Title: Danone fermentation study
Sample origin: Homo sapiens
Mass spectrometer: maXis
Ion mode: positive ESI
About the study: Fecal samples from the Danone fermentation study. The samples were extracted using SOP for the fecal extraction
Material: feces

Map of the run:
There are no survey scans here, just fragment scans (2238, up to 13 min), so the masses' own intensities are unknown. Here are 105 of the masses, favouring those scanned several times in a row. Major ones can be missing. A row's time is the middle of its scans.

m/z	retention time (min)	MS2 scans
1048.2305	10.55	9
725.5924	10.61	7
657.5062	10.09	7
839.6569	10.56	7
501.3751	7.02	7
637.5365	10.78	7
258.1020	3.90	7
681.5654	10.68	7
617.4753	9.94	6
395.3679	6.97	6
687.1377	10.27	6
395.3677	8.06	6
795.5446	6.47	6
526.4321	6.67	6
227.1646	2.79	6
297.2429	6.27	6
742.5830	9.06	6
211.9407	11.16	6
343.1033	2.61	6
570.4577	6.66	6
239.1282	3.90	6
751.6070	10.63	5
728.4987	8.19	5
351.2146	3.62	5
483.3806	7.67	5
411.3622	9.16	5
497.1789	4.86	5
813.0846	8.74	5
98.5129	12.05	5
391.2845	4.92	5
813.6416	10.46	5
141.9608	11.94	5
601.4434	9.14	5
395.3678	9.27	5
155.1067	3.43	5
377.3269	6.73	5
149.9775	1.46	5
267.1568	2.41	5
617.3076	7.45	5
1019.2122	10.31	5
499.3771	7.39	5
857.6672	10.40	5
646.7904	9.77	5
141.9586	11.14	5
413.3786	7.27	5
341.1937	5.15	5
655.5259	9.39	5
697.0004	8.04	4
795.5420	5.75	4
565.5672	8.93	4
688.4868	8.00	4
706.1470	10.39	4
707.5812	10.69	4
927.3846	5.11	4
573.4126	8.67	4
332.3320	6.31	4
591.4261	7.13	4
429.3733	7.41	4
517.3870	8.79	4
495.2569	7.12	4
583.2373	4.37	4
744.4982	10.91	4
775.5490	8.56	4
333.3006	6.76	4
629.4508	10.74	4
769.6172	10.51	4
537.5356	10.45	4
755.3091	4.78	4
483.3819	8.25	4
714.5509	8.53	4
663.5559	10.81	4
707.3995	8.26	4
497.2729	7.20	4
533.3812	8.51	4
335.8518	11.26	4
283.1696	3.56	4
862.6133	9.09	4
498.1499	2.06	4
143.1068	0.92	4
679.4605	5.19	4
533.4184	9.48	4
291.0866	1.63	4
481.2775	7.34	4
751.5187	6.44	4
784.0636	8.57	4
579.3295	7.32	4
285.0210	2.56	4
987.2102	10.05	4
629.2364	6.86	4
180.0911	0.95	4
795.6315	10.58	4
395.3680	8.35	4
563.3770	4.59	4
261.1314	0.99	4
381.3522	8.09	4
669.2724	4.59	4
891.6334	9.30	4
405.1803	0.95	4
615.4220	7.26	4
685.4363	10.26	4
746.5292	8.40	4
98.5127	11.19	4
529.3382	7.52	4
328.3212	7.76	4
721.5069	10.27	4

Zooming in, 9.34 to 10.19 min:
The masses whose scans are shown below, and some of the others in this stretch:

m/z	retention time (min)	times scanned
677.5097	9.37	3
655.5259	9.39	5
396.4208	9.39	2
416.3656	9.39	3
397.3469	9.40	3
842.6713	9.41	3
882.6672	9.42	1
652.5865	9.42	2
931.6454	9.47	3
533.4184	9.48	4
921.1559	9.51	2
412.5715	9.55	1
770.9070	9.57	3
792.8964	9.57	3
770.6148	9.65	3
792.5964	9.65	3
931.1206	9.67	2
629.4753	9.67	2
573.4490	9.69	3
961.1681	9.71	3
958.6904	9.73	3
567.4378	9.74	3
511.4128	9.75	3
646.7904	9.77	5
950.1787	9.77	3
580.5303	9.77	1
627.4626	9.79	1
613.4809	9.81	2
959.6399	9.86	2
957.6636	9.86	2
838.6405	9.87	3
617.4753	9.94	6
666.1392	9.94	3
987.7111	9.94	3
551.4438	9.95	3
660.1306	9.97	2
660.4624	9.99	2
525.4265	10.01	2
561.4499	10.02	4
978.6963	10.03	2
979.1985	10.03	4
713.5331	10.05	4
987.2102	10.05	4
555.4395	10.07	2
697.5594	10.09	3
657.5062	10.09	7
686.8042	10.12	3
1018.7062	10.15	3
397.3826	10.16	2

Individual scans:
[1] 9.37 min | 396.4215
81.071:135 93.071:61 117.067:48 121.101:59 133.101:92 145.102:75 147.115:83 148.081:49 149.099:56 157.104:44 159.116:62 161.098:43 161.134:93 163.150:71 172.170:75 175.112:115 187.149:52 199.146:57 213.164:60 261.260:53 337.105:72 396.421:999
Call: Ion formula probably C26H54NO+. This scan alone may not settle the call.

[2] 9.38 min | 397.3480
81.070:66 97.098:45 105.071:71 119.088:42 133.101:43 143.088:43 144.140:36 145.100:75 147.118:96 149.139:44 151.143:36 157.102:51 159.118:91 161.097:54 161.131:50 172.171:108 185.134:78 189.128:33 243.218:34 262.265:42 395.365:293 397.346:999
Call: Ion formula C28H45O+; adduct and structure open. This scan alone may not settle the call.

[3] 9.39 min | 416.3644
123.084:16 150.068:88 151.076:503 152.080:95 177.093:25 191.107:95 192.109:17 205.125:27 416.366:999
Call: Candidate ion formulas, none certain: C24H51NO2P+ 0.12. By mass alone: 151.076 C9H11O2+.

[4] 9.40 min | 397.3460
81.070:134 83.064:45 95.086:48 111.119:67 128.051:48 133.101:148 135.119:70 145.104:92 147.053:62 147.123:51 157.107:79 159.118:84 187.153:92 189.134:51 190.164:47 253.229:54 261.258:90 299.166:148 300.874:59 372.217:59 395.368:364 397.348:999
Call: Ion formula probably C28H45O+.

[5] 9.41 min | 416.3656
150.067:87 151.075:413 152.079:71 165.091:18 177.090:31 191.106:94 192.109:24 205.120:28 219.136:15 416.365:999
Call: Candidate ion formulas, none certain: C24H51NO2P+ 0.14.

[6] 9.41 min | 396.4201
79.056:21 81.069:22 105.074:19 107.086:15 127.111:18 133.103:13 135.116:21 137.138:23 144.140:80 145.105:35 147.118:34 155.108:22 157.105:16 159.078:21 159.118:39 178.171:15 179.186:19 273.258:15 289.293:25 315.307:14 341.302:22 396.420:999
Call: Ion formula probably C26H54NO+. This scan alone may not settle the call.

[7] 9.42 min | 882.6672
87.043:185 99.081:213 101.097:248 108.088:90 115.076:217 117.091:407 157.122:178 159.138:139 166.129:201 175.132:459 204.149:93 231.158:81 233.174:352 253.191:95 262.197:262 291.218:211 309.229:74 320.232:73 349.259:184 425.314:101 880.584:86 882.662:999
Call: By mass alone: 159.138 C9H19O2+, 157.122 C9H17O2+, 117.091 C6H13O2+, 101.097 C6H13O+, 99.081 C6H11O+, 87.043 C4H7O2+.

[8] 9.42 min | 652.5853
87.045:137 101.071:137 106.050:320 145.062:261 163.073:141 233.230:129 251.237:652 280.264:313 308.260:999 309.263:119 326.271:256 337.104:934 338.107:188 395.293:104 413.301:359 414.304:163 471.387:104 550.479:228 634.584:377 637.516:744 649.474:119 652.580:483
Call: Ion formula probably C40H78NO5+.

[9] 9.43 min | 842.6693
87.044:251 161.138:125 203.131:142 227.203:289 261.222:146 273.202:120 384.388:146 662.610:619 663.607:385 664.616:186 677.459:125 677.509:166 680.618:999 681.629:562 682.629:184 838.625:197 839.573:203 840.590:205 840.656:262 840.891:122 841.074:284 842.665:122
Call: Likely formula C48H91NO10 ([M+H]+, ion C48H92NO10+).
Fragment ions:
842.665: C48H92NO10+ precursor
682.629: C46H82O3+•
680.618: C42H82NO5+ (loss of C6H10O5)
663.607: C46H79O2+
662.610: C42H80NO4+ (loss of C6H12O6)
261.222: C18H29O+
87.044: C4H7O2+

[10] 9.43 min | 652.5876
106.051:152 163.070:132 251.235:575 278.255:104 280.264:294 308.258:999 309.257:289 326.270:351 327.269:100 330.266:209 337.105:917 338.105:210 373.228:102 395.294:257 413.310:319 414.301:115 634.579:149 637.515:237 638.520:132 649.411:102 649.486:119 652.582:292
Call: Ion formula C40H78NO5+; adduct and structure open.

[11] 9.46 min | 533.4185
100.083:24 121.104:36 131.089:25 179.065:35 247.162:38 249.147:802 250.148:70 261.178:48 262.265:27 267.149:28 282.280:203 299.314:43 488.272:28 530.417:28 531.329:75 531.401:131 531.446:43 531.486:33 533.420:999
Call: Ion formula probably C33H57O5+.
Fragment ions:
533.420: C33H57O5+ precursor
249.147: C15H21O3+

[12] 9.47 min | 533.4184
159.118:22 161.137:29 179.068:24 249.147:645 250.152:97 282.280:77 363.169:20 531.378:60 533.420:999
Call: Ion formula probably C31H58NaO5+. This scan alone may not settle the call.

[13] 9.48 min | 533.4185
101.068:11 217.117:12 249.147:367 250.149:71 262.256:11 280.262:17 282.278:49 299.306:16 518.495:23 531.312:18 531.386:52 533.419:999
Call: Ion formula probably C33H57O5+.
Fragment ions:
533.419: C33H57O5+ precursor
249.147: C15H21O3+

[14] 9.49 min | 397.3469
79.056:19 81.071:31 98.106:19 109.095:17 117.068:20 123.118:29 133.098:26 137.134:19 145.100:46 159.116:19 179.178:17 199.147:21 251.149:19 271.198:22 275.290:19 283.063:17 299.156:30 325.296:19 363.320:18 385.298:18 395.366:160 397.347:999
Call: Ion formula probably C28H45O+.

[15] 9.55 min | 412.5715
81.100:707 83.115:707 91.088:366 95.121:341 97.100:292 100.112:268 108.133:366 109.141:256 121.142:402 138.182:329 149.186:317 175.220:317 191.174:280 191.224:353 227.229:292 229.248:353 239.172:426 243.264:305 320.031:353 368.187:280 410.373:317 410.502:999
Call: By mass alone: 100.112 C6H14N+, 97.100 C7H13+.

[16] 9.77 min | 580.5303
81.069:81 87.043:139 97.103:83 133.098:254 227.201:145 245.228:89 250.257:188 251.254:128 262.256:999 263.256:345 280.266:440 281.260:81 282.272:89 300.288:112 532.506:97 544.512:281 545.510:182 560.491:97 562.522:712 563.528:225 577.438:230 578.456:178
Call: Ion formula probably C36H70NO4+. This scan alone may not settle the call. Some main peaks are unassigned, so the spectrum may be mixed.

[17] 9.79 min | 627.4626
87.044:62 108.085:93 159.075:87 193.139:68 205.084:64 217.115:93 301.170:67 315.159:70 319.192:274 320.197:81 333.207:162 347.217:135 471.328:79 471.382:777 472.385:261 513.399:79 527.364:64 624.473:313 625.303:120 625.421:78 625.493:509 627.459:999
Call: By mass alone: 87.044 C4H7O2+.

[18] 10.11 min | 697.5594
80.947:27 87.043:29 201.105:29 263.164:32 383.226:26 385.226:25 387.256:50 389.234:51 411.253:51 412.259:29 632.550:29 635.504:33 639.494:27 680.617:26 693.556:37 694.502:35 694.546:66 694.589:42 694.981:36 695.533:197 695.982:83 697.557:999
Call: By mass alone: 87.043 C4H7O2+.

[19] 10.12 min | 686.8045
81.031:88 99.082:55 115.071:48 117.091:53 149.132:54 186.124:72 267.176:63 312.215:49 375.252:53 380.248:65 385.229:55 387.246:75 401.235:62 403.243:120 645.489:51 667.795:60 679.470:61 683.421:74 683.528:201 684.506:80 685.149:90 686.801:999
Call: By mass alone: 149.132 C11H17+, 117.091 C6H13O2+.

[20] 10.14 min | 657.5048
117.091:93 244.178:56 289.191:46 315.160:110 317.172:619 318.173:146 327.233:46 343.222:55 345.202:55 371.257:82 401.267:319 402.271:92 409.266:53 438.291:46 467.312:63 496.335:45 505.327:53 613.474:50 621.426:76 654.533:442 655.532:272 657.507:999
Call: Ion formula probably C39H70NaO6+.

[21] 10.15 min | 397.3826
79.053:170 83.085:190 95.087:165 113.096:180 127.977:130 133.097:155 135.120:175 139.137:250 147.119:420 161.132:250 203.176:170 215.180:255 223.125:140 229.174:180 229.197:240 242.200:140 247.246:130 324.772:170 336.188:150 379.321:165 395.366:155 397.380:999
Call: Ion formula probably C29H49+. Some main peaks are unassigned, so the spectrum may be mixed.

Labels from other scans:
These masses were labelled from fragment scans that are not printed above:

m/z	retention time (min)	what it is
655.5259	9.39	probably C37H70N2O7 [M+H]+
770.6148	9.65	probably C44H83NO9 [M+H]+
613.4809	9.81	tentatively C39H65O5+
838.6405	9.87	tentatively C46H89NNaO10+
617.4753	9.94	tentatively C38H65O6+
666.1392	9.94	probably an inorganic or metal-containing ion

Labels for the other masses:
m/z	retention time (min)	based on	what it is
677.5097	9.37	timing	probably [M+Na]+ of the molecule that gives 655.5259 (C37H70N2O7)
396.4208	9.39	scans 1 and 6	tentatively C26H54NO+
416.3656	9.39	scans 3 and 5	not assigned
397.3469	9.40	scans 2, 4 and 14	probably C28H45O+
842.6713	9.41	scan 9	probably C48H91NO10 [M+H]+
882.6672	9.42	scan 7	not assigned
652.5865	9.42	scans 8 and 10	tentatively C40H78NO5+
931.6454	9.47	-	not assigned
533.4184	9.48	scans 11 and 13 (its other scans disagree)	tentatively C33H57O5+
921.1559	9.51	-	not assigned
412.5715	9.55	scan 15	not assigned
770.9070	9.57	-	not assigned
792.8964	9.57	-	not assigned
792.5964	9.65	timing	probably [M+Na]+ of the molecule that gives 770.6148 (C44H83NO9)
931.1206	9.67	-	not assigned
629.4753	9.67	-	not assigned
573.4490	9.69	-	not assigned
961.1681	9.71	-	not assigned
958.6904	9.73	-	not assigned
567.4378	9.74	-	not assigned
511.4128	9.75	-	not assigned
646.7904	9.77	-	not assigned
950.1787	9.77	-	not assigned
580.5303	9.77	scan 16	tentatively C36H70NO4+ (the spectrum may be mixed)
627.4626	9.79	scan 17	not assigned
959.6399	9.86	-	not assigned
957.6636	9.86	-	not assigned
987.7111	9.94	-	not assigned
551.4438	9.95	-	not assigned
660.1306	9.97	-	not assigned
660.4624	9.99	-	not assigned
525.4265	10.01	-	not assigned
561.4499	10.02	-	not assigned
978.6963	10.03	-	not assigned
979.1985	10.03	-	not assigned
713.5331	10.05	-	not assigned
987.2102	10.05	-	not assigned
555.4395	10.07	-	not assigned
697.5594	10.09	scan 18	not assigned
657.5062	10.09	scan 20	tentatively C39H70NaO6+
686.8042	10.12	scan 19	not assigned
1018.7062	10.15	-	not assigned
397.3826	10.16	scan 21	tentatively C29H49+ (the spectrum may be mixed)

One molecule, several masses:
- At 9.39 min, 2 masses probably come from one molecule, C37H70N2O7: 655.5259 [M+H]+ and 677.5097 [M+Na]+.
- At 9.65 min, 2 masses probably come from one molecule, C44H83NO9: 770.6148 [M+H]+ and 792.5964 [M+Na]+.